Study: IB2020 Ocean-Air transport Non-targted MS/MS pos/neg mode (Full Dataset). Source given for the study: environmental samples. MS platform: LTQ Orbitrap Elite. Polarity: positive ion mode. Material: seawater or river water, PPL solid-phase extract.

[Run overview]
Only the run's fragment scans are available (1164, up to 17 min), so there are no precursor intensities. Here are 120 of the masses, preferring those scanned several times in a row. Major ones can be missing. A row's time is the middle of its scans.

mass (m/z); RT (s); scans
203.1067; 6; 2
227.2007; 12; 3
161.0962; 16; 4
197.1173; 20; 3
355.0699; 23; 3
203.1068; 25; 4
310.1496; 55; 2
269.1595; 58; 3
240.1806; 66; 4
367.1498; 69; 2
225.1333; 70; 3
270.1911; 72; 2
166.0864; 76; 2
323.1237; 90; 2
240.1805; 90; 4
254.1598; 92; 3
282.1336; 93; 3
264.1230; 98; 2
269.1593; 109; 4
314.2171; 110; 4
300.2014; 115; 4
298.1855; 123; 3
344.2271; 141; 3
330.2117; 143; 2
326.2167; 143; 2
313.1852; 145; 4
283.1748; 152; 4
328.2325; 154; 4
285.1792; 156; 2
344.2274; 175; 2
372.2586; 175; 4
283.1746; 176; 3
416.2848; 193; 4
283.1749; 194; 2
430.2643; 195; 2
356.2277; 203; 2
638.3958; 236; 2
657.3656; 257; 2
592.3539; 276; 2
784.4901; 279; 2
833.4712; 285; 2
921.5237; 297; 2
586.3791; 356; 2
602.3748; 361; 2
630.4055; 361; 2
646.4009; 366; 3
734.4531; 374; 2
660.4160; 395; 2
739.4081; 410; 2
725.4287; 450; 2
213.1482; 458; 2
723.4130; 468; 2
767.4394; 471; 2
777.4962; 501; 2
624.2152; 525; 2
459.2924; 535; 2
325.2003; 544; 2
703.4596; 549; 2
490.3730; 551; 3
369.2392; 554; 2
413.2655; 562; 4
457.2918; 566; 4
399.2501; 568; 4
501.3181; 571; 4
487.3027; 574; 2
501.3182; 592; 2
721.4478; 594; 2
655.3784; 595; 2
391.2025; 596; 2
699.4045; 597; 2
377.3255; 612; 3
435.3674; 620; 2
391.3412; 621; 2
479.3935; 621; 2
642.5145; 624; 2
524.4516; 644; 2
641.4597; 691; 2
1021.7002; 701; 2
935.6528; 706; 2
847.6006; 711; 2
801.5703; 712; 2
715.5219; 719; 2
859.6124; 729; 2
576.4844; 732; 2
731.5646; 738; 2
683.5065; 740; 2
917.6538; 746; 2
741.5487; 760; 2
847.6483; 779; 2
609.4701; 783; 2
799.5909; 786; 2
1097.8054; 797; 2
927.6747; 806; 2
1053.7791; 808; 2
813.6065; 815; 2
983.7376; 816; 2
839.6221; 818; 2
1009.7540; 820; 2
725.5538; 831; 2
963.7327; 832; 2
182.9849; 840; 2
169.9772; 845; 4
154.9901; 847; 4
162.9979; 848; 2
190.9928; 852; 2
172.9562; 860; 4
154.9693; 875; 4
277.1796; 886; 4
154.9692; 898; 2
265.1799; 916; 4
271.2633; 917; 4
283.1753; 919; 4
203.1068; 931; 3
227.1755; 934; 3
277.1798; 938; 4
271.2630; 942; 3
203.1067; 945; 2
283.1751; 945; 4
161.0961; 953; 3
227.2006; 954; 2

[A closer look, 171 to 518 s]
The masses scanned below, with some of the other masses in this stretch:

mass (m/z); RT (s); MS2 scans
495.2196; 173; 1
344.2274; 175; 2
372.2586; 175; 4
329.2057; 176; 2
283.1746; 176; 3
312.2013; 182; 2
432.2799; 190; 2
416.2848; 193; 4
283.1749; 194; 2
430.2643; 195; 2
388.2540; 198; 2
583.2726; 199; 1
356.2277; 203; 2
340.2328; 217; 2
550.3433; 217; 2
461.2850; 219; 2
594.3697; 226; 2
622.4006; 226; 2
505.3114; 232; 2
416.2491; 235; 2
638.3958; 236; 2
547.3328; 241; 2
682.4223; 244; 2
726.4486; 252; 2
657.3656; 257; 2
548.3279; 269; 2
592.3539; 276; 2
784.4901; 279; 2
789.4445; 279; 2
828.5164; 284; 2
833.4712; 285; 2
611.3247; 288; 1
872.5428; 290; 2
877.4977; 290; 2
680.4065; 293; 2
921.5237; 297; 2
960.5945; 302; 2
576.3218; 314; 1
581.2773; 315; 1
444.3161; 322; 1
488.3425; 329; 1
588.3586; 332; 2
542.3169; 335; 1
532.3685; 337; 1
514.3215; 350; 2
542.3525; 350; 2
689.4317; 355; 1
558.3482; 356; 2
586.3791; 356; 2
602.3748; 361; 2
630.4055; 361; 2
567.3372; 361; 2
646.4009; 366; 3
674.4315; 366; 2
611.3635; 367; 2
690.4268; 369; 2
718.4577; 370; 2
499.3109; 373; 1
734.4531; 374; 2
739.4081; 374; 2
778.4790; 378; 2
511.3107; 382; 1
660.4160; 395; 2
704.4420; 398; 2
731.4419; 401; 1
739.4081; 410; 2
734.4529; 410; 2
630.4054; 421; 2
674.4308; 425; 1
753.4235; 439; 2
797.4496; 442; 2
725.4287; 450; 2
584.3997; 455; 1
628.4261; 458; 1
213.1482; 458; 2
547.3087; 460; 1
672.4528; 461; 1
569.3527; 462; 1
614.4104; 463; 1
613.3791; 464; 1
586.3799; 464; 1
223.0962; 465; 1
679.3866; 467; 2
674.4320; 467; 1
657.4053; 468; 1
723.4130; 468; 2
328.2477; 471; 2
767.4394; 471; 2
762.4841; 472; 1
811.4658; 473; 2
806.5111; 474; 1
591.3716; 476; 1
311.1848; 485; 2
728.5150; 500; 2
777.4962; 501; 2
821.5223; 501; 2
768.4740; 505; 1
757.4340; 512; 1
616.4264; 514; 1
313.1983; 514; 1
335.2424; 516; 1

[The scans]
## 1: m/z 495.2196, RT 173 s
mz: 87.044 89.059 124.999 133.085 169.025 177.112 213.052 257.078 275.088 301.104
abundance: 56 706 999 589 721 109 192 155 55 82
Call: Ion C18H40O13P+, likely [M+H]+ of C18H39O13P; structure open. Class: Organic phosphoric acids and derivatives.
Candidates for C18H39O13P [M+H]+, with the chance of each:
O=P(O)(O)OCCOCCOCCOCCOCCOCCOCCOCCOCCO (in silico): 0.19
tris[2-[2-(2-hydroxyethoxy)ethoxy]ethyl] phosphate, O=P(OCCOCCOCCO)(OCCOCCOCCO)OCCOCCOCCO: 0.05
none of these: 0.76
Peak formulas, by exact mass:
m/z 301.104 C10H22O8P+
m/z 275.088 C8H20O8P+
m/z 257.078 C8H18O7P+
m/z 213.052 C6H14O6P+
m/z 177.112 C8H17O4+
m/z 169.025 C4H10O5P+
m/z 124.999 C2H6O4P+
m/z 89.059 C4H9O2+
m/z 87.044 C4H7O2+

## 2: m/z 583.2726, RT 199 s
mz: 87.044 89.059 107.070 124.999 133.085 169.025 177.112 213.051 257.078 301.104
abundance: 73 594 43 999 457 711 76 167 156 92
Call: Ion C22H48O15P+, likely [M+H]+ of C22H47O15P; structure open. Class: Organic phosphoric acids and derivatives.
Candidates for C22H47O15P [M+H]+, with the chance of each:
O=P(O)(O)OCCOCCOCCOCCOCCOCCOCCOCCOCCOCCOCCO (in silico): 0.20
none of these: 0.80
Peak formulas, by exact mass:
m/z 301.104 C10H22O8P+
m/z 257.078 C8H18O7P+
m/z 213.051 C6H14O6P+
m/z 177.112 C8H17O4+
m/z 169.025 C4H10O5P+
m/z 124.999 C2H6O4P+
m/z 107.070 C4H11O3+
m/z 89.059 C4H9O2+
m/z 87.044 C4H7O2+

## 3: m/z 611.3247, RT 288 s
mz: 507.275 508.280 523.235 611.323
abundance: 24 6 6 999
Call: Ion C26H52NaO14+, likely [M+Na]+ of C26H52O14; structure open. Class: Carboxylic acids and derivatives. Another ion of the same compound would help confirm this.
Peak formulas, by exact mass:
m/z 611.323 C26H52NaO14+ precursor
m/z 523.235 C21H40NaO13+ (C5H12O lost)
m/z 507.275 C22H44NaO11+

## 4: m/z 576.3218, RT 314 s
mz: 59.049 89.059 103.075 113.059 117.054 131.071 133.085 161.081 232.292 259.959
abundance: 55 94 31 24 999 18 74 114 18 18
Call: Ion C24H50NO14+, likely [M+NH4]+ of C24H46O14; structure open. Class: Carboxylic acids and derivatives.
Candidates for C24H46O14 [M+NH4]+, with the chance of each:
O=C(O)CCOCCOCCOCCOCCOCCOCCOCCOCCOCCOCCC(=O)O: 0.24
COC(=O)COCCOCCOCCOCCOCCOCCOCCOCCOCCOCC(=O)OC: 0.22
none of these: 0.54
Peak formulas, by exact mass:
m/z 161.081 C7H13O4+
m/z 117.054 C5H9O3+
m/z 89.059 C4H9O2+
m/z 59.049 C3H7O+

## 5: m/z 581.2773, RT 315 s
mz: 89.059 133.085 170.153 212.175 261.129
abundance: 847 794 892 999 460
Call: Elutes with scan 4, and together they fit one molecule, C24H46O14, as [M+NH4]+ there and [M+Na]+ here. The ion is then C24H46NaO14+.
Peak formulas, by exact mass:
m/z 261.129 C10H22NaO6+
m/z 89.059 C4H9O2+

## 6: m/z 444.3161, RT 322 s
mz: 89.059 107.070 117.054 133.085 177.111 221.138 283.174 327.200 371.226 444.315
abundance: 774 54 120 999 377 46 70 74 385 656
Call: Ion C20H46NO9+, likely [M+NH4]+ of C20H42O9; structure open. Class: Organooxygen compounds.
Candidates for C20H42O9 [M+NH4]+, with the chance of each:
CC(C)(C)OCCOCCOCCOCCOCCOCCOCCOCCO: 0.36
CCC(C)OCCOCCOCCOCCOCCOCCOCCOCCO: 0.06
none of these: 0.58
Peak formulas, by exact mass:
m/z 444.315 C20H46NO9+ precursor
m/z 371.226 C16H35O9+ (C4H11N lost)
m/z 327.200 C14H31O8+
m/z 283.174 C12H27O7+
m/z 221.138 C10H21O5+
m/z 177.111 C8H17O4+
m/z 117.054 C5H9O3+
m/z 107.070 C4H11O3+
m/z 89.059 C4H9O2+

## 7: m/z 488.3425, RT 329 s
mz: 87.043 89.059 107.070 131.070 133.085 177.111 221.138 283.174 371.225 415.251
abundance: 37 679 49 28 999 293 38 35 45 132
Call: Ion C22H50NO10+, likely [M+NH4]+ of C22H46O10; structure open.
Candidates for C22H46O10 [M+NH4]+, with the chance of each:
CCCCC(O)COCCOCCOCCOCCOCCOCCOCCOCCO: 0.17
CC(C)CC(O)COCCOCCOCCOCCOCCOCCOCCOCCO: 0.04
CCC(C)C(O)COCCOCCOCCOCCOCCOCCOCCOCCO: 0.04
CCCCOCCOCCOCCOCCOCCOCCOCCOCCOCCO: 0.04
none of these: 0.71
Peak formulas, by exact mass:
m/z 415.251 C18H39O10+ (C4H11N lost)
m/z 371.225 C16H35O9+
m/z 177.111 C8H17O4+
m/z 107.070 C4H11O3+
m/z 89.059 C4H9O2+

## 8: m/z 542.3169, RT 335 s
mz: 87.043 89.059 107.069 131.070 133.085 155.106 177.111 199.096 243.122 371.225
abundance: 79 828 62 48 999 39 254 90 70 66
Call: Ion C24H48NO12+, likely [M+NH4]+ of C24H44O12; structure open.
Peak formulas, by exact mass:
m/z 371.225 C16H35O9+
m/z 243.122 C12H19O5+
m/z 199.096 C10H15O4+
m/z 177.111 C8H17O4+
m/z 131.070 C6H11O3+
m/z 107.069 C4H11O3+
m/z 89.059 C4H9O2+
m/z 87.043 C4H7O2+

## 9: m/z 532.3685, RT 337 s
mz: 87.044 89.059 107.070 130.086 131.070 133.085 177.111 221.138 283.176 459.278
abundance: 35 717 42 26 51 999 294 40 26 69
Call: Ion C24H54NO11+, likely [M+NH4]+ of C24H50O11; structure open. Class: Organooxygen compounds.
Candidates for C24H50O11 [M+NH4]+, with the chance of each:
CC(CO)OCC(C)OCC(C)OCC(C)OCCOCCOCCOCCOCCOCCO (in silico): 0.08
CCCCOCCOCCOCCOCCOCCOCCOCCOCCOCCOCCO: 0.08
CCC(C)OCCOCCOCCOCCOCCOCCOCCOCCOCCOCCO: 0.04
none of these: 0.80
Peak formulas, by exact mass:
m/z 459.278 C20H43O11+ (C4H11N lost)
m/z 177.111 C8H17O4+
m/z 131.070 C6H11O3+
m/z 107.070 C4H11O3+
m/z 89.059 C4H9O2+

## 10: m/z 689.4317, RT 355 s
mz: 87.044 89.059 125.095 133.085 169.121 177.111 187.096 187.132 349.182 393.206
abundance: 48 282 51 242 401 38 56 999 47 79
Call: Best ion formula, uncertain: C32H65O15+. Another ion of the same compound would help confirm this.
Peak formulas, by exact mass:
m/z 187.132 C10H19O3+
m/z 187.096 C9H15O4+
m/z 169.121 C10H17O2+
m/z 125.095 C8H13O+
m/z 89.059 C4H9O2+
m/z 87.044 C4H7O2+

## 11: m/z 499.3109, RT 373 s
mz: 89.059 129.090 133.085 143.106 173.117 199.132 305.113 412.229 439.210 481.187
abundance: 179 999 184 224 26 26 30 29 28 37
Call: Ion C23H47O11+, likely [M+H]+ of C23H46O11; structure open.
Candidates for C23H46O11 [M+H]+, with the chance of each:
CCC(C)C(=O)OCCOCCOCCOCCOCCOCCOCCOCCOCCO: 0.06
CCCCC(=O)OCCOCCOCCOCCOCCOCCOCCOCCOCCO (in silico): 0.04
none of these: 0.90
Peak formulas, by exact mass:
m/z 143.106 C8H15O2+
m/z 129.090 C7H13O2+
m/z 89.059 C4H9O2+

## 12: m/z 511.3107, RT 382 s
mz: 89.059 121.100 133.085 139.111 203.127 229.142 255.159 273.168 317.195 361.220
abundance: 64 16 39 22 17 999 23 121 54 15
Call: Ion C24H47O11+, likely [M+H]+ of C24H46O11; structure open.
Peak formulas, by exact mass:
m/z 317.195 C16H29O6+
m/z 273.168 C14H25O5+
m/z 229.142 C12H21O4+
m/z 89.059 C4H9O2+

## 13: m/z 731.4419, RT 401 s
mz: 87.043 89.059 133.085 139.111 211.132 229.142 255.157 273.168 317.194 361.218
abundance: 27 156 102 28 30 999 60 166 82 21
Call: Ion formula C34H67O16+; adduct and structure open. Another ion of the same compound would help confirm this.
Peak formulas, by exact mass:
m/z 317.194 C16H29O6+
m/z 273.168 C14H25O5+
m/z 255.157 C14H23O4+
m/z 229.142 C12H21O4+
m/z 89.059 C4H9O2+

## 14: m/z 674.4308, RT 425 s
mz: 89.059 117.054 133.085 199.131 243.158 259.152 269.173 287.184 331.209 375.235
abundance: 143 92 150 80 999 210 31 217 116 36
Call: Ion C31H64NO14+, likely [M+NH4]+ of C31H60O14; structure open.
Candidates for C31H60O14 [M+NH4]+, with the chance of each:
O=C(O)CCCCCCCCCC(=O)OCCOCCOCCOCCOCCOCCOCCOCCOCCOCCO (in silico): 0.09
O=C(CCCCCCCCCC(=O)OCCOCCOCCOCCOCCOCCO)OCCOCCOCCOCCO (in silico): 0.03
none of these: 0.88
Peak formulas, by exact mass:
m/z 331.209 C17H31O6+
m/z 287.184 C15H27O5+
m/z 259.152 C13H23O5+
m/z 243.158 C13H23O4+
m/z 199.131 C11H19O3+
m/z 117.054 C5H9O3+
m/z 89.059 C4H9O2+

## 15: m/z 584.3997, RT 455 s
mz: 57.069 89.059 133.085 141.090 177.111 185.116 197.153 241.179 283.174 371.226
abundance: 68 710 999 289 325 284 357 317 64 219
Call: Ion C28H58NO11+, likely [M+NH4]+ of C28H54O11; structure open.
Peak formulas, by exact mass:
m/z 371.226 C16H35O9+
m/z 283.174 C12H27O7+
m/z 241.179 C14H25O3+
m/z 197.153 C12H21O2+
m/z 185.116 C10H17O3+
m/z 177.111 C8H17O4+
m/z 141.090 C8H13O2+
m/z 89.059 C4H9O2+
m/z 57.069 C4H9+

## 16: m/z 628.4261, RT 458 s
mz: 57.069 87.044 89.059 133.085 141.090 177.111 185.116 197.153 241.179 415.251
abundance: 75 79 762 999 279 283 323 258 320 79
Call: Ion C30H62NO12+, likely [M+NH4]+ of C30H58O12; structure open.
Peak formulas, by exact mass:
m/z 415.251 C18H39O10+
m/z 241.179 C14H25O3+
m/z 197.153 C12H21O2+
m/z 185.116 C10H17O3+
m/z 177.111 C8H17O4+
m/z 141.090 C8H13O2+
m/z 89.059 C4H9O2+
m/z 87.044 C4H7O2+
m/z 57.069 C4H9+

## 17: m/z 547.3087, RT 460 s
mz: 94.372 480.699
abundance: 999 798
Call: Best ion formula, uncertain: C25H48NaO11+. Another ion of the same compound would help confirm this.

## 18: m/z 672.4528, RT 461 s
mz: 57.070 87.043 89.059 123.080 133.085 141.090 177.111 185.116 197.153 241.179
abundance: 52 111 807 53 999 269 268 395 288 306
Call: Best ion formula, uncertain: C32H66NO13+. Another ion of the same compound would help confirm this.
Peak formulas, by exact mass:
m/z 241.179 C14H25O3+
m/z 197.153 C12H21O2+
m/z 185.116 C10H17O3+
m/z 177.111 C8H17O4+
m/z 141.090 C8H13O2+
m/z 123.080 C8H11O+
m/z 89.059 C4H9O2+
m/z 87.043 C4H7O2+
m/z 57.070 C4H9+

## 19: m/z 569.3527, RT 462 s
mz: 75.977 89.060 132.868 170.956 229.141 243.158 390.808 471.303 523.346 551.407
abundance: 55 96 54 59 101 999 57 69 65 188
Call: Ion formula C27H53O12+; adduct and structure open. Another ion of the same compound would help confirm this.
Peak formulas, by exact mass:
m/z 523.346 C26H51O10+ (CH2O2 lost)
m/z 243.158 C13H23O4+
m/z 89.060 C4H9O2+

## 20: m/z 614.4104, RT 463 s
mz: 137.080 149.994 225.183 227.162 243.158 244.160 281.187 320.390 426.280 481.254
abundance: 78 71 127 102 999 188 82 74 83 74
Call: Ion C29H60NO12+, likely [M+NH4]+ of C29H56O12; structure open. This scan alone may not settle the call.
Peak formulas, by exact mass:
m/z 243.158 C13H23O4+
m/z 227.162 C13H23O3+
m/z 225.183 C14H25O2+
m/z 137.080 C5H13O4+

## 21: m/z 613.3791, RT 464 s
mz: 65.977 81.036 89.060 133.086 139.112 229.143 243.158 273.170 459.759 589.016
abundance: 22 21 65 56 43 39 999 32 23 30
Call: Best ion formula, uncertain: C29H57O13+. Another ion of the same compound would help confirm this.
Peak formulas, by exact mass:
m/z 243.158 C13H23O4+
m/z 89.060 C4H9O2+

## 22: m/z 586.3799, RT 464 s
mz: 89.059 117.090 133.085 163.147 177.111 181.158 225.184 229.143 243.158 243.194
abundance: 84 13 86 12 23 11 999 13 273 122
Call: Ion C27H56NO12+, likely [M+NH4]+ of C27H52O12; structure open.
Peak formulas, by exact mass:
m/z 243.194 C14H27O3+
m/z 243.158 C13H23O4+
m/z 225.184 C14H25O2+
m/z 89.059 C4H9O2+

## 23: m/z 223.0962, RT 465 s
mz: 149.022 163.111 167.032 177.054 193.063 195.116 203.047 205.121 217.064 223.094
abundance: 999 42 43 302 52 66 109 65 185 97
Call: [M+H]+ of C12H14O4; best candidate, uncertain: Diethyl phthalate, CCOC(=O)c1ccccc1C(=O)OCC.
Candidates for C12H14O4 [M+H]+, with the chance of each:
Diethyl phthalate, CCOC(=O)c1ccccc1C(=O)OCC: 0.64
none of these: 0.36
Peak formulas, by exact mass:
m/z 223.094 C12H15O4+ precursor
m/z 177.054 C10H9O3+ (C2H6O lost)
m/z 167.032 C8H7O4+ (C4H8 lost)
m/z 149.022 C8H5O3+ (C4H10O lost)

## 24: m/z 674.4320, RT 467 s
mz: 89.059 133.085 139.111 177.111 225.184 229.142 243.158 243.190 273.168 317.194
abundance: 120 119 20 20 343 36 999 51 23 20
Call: Ion C31H64NO14+, likely [M+NH4]+ of C31H60O14; structure open.
Peak formulas, by exact mass:
m/z 243.158 C13H23O4+
m/z 225.184 C14H25O2+
m/z 89.059 C4H9O2+

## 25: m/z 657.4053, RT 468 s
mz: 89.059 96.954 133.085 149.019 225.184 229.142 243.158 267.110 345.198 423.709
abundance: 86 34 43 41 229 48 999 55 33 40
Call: Appears at about the same time as scan 24, and the two masses fit one molecule, C31H60O14, as [M+NH4]+ there and [M+H]+ here. That would make the ion C31H61O14+.
Peak formulas, by exact mass:
m/z 243.158 C13H23O4+
m/z 229.142 C12H21O4+
m/z 225.184 C14H25O2+
m/z 89.059 C4H9O2+

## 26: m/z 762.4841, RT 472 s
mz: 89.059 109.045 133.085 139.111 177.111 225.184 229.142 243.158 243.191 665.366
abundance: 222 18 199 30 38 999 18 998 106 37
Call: Best ion formula, uncertain: C35H72NO16+.
Peak formulas, by exact mass:
m/z 243.158 C13H23O4+
m/z 225.184 C14H25O2+
m/z 89.059 C4H9O2+

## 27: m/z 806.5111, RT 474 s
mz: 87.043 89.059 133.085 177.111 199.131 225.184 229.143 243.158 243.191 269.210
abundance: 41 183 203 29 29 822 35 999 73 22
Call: By mass alone: 89.059 C4H9O2+. Commonly read as 89.059 (polyethylene glycol unit), though other structures fit. No confident formula. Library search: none.

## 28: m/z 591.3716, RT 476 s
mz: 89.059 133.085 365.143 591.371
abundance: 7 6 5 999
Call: Ion C28H56NaO11+, likely [M+Na]+ of C28H56O11; structure open. Class: Fatty Acyls. Another ion of the same compound would help confirm this.
Peak formulas, by exact mass:
m/z 591.371 C28H56NaO11+ precursor
m/z 89.059 C4H9O2+

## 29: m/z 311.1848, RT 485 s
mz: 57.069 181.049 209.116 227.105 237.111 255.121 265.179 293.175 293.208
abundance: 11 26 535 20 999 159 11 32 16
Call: Ion C17H27O5+, likely [M+H]+ of C17H26O5; structure open.
Peak formulas, by exact mass:
m/z 255.121 C13H19O5+ (C4H8 lost)
m/z 237.111 C13H17O4+ (C4H10O lost)
m/z 209.116 C12H17O3+

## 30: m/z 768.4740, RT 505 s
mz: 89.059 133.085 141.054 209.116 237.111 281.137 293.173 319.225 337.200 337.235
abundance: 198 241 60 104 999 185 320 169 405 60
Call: By mass alone: 141.054 C7H9O3+, 89.059 C4H9O2+. Commonly read as 89.059 (polyethylene glycol unit), though other structures fit. No confident formula. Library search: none.

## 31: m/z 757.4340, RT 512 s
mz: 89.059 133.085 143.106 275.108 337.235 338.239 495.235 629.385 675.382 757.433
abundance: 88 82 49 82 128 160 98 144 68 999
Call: By mass alone: 143.106 C8H15O2+, 89.059 C4H9O2+. Commonly read as 89.059 (polyethylene glycol unit), though other structures fit. No confident formula. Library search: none.

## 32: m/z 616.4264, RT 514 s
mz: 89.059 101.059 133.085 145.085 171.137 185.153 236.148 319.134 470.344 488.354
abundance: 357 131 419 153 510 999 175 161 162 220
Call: By mass alone: 171.137 C10H19O2+, 145.085 C7H13O3+, 101.059 C5H9O2+, 89.059 C4H9O2+. Commonly read as 89.059 (polyethylene glycol unit), though other structures fit. No confident formula. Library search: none.

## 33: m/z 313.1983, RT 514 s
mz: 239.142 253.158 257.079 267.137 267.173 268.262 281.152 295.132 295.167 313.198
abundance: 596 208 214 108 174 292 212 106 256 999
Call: No confident formula. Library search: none.

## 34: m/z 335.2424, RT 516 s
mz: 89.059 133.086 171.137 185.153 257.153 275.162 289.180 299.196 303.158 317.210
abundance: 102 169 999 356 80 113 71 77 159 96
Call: Ion C17H35O6+, likely [M+H]+ of C17H34O6; structure open.
Candidates for C17H34O6 [M+H]+, with the chance of each:
2-[2-[2-(2-hydroxyethoxy)ethoxy]ethoxy]ethyl nonanoate, CCCCCCCCC(=O)OCCOCCOCCOCCO: 0.20
2-[2-[2-(2-methoxyethoxy)ethoxy]ethoxy]ethyl octanoate, CCCCCCCC(=O)OCCOCCOCCOCCOC: 0.04
CCCCC(CC)C(=O)OCCOCCOCCOCCOC: 0.04
CCCC(CCC)C(=O)OCCOCCOCCOCCOC: 0.03
none of these: 0.69
Peak formulas, by exact mass:
m/z 185.153 C11H21O2+
m/z 171.137 C10H19O2+
m/z 89.059 C4H9O2+

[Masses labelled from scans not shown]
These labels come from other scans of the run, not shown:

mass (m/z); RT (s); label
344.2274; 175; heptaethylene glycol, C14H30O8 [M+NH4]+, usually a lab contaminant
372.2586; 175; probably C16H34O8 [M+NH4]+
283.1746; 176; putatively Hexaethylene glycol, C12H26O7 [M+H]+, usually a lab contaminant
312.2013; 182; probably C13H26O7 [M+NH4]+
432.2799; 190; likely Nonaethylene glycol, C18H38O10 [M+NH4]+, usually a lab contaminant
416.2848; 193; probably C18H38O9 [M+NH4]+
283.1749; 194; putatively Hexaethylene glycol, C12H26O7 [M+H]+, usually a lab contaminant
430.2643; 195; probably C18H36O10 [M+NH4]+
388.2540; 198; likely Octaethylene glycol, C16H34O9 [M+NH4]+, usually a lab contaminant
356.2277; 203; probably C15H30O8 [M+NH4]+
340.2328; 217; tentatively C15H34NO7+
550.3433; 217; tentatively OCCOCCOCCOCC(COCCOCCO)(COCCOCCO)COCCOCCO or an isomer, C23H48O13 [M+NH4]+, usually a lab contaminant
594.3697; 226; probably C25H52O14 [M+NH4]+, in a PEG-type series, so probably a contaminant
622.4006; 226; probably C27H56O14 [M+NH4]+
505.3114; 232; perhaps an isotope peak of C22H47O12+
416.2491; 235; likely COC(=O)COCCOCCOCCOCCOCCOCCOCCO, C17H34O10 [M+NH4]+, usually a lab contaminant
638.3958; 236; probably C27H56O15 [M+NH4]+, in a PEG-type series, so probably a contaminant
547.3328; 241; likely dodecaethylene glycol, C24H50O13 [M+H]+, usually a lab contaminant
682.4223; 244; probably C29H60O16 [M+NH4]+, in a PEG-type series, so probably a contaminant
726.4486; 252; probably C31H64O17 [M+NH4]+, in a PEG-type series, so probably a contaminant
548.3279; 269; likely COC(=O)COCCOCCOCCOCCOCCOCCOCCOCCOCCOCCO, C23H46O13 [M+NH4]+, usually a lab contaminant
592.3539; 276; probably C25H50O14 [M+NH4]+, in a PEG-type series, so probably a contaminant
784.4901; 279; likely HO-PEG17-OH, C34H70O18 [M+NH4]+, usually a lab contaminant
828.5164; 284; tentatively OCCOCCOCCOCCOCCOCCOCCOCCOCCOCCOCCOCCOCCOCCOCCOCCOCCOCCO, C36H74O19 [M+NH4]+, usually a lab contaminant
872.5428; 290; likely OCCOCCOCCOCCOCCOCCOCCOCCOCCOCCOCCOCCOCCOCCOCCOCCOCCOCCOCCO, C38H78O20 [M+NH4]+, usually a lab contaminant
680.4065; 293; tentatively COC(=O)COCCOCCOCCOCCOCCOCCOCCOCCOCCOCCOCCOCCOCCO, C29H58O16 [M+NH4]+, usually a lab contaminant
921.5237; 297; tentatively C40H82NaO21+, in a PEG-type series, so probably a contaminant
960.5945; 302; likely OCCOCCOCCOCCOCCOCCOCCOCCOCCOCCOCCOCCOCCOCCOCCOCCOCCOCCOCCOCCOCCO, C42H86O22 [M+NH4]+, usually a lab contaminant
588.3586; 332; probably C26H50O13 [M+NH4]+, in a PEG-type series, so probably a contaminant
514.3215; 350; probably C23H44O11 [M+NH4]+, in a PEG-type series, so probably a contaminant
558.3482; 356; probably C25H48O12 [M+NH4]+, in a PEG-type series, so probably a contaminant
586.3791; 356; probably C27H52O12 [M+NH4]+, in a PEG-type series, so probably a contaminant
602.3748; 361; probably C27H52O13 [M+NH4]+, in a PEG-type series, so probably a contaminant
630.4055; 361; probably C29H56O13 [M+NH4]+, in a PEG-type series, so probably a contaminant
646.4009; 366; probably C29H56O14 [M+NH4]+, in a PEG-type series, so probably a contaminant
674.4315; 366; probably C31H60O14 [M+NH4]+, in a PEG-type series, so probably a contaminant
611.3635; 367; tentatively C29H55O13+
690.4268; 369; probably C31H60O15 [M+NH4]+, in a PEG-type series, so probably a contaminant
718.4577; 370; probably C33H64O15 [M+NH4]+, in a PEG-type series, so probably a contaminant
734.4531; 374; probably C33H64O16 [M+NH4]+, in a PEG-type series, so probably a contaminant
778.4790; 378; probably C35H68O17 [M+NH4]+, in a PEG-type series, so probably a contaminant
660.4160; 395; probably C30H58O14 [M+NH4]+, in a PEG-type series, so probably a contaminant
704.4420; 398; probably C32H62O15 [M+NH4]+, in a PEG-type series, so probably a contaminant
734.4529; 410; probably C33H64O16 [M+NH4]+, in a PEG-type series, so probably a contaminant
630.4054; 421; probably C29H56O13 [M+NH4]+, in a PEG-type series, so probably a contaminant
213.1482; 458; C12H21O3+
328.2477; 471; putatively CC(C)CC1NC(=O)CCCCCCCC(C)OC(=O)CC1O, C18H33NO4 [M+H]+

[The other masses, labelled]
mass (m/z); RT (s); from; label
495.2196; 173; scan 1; probably C18H39O13P [M+H]+
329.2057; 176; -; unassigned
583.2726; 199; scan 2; probably C22H47O15P [M+H]+
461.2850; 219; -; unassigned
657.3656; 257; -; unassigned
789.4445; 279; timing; probably [M+Na]+ of the molecule that gives 784.4901 (likely HO-PEG17-OH), usually a lab contaminant
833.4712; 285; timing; probably [M+Na]+ of the molecule that gives 828.5164 (C36H74O19), usually a lab contaminant
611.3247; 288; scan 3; probably C26H52O14 [M+Na]+
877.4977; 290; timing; probably [M+Na]+ of the molecule that gives 872.5428 (C38H78O20), usually a lab contaminant
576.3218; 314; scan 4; probably C24H46O14 [M+NH4]+
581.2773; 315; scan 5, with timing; probably [M+Na]+ of the molecule that gives 576.3218 (C24H46O14)
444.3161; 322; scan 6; probably C20H42O9 [M+NH4]+
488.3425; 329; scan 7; probably C22H46O10 [M+NH4]+
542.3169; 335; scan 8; probably C24H44O12 [M+NH4]+
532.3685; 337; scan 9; probably C24H50O11 [M+NH4]+
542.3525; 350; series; probably an ethoxylated polymer, one of a series 44.026 Da apart in neutral mass
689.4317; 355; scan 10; tentatively C32H65O15+
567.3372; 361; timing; probably [M+H-H2O]+ of the molecule that gives 602.3748 (C27H52O13), in a PEG-type series, so probably a contaminant
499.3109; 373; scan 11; probably C23H46O11 [M+H]+
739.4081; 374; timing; probably [M+Na]+ of the molecule that gives 734.4531 (C33H64O16), in a PEG-type series, so probably a contaminant
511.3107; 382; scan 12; probably C24H46O11 [M+H]+
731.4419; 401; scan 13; probably C34H67O16+
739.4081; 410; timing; probably [M+Na]+ of the molecule that gives 734.4529 (C33H64O16), in a PEG-type series, so probably a contaminant
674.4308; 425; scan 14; probably C31H60O14 [M+NH4]+, in a PEG-type series, so probably a contaminant
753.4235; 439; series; probably an ethoxylated polymer, one of a series 44.026 Da apart in neutral mass
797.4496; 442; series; probably an ethoxylated polymer, one of a series 44.026 Da apart in neutral mass
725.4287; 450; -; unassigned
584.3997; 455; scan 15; probably C28H54O11 [M+NH4]+
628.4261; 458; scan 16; probably C30H58O12 [M+NH4]+
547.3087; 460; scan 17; tentatively C25H48NaO11+, in a PEG-type series, so probably a contaminant
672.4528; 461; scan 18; tentatively C32H66NO13+
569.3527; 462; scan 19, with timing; probably [M+H]+ of the molecule that gives 586.3799 (C27H52O12)
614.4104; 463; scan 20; probably C29H56O12 [M+NH4]+
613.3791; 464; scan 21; tentatively C29H57O13+
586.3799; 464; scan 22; probably C27H52O12 [M+NH4]+
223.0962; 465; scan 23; tentatively Diethyl phthalate, C12H14O4 [M+H]+, usually a lab contaminant
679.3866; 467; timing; probably [M+Na]+ of the molecule that gives 674.4320 (C31H60O14)
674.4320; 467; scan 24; probably C31H60O14 [M+NH4]+
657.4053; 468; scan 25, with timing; probably [M+H]+ of the molecule that gives 674.4320 (C31H60O14)
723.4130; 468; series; probably an ethoxylated polymer, one of a series 44.026 Da apart in neutral mass
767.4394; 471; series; probably an ethoxylated polymer, one of a series 44.026 Da apart in neutral mass
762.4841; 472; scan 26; tentatively C35H72NO16+
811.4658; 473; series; probably an ethoxylated polymer, one of a series 44.026 Da apart in neutral mass
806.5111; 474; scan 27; unassigned
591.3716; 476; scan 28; probably C28H56O11 [M+Na]+
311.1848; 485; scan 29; probably C17H26O5 [M+H]+
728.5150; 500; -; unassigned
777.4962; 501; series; probably an ethoxylated polymer, one of a series 44.026 Da apart in neutral mass
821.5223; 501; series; probably an ethoxylated polymer, one of a series 44.026 Da apart in neutral mass
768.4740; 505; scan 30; unassigned
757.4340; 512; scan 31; unassigned
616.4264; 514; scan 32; unassigned
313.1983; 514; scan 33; unassigned
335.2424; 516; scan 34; probably C17H34O6 [M+H]+

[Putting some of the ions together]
- At 279 s, 2 masses probably come from one molecule, likely HO-PEG17-OH (C34H70O18), usually a lab contaminant: 784.4901 [M+NH4]+ and 789.4445 [M+Na]+.
- At 284 s, 2 masses probably come from one molecule, tentatively OCCOCCOCCOCCOCCOCCOCCOCCOCCOCCOCCOCCOCCOCCOCCOCCOCCOCCO (C36H74O19), usually a lab contaminant: 828.5164 [M+NH4]+ and 833.4712 [M+Na]+.
- At 290 s, 2 masses probably come from one molecule, likely OCCOCCOCCOCCOCCOCCOCCOCCOCCOCCOCCOCCOCCOCCOCCOCCOCCOCCOCCO (C38H78O20), usually a lab contaminant: 872.5428 [M+NH4]+ and 877.4977 [M+Na]+.
- At 314 s, 2 masses probably come from one molecule, C24H46O14: 576.3218 [M+NH4]+ and 581.2773 [M+Na]+.
- At 361 s, 2 masses probably come from one molecule, C27H52O13, in a PEG-type series, so probably a contaminant: 602.3748 [M+NH4]+ and 567.3372 [M+H-H2O]+.
- At 374 s, 2 masses probably come from one molecule, C33H64O16, in a PEG-type series, so probably a contaminant: 734.4531 [M+NH4]+ and 739.4081 [M+Na]+.
- At 410 s, 2 masses probably come from one molecule, C33H64O16, in a PEG-type series, so probably a contaminant: 734.4529 [M+NH4]+ and 739.4081 [M+Na]+.
- At 464 s, 2 masses probably come from one molecule, C27H52O12: 586.3799 [M+NH4]+ and 569.3527 [M+H]+.
- At 467 s, 3 masses probably come from one molecule, C31H60O14: 674.4320 [M+NH4]+, 657.4053 [M+H]+ and 679.3866 [M+Na]+.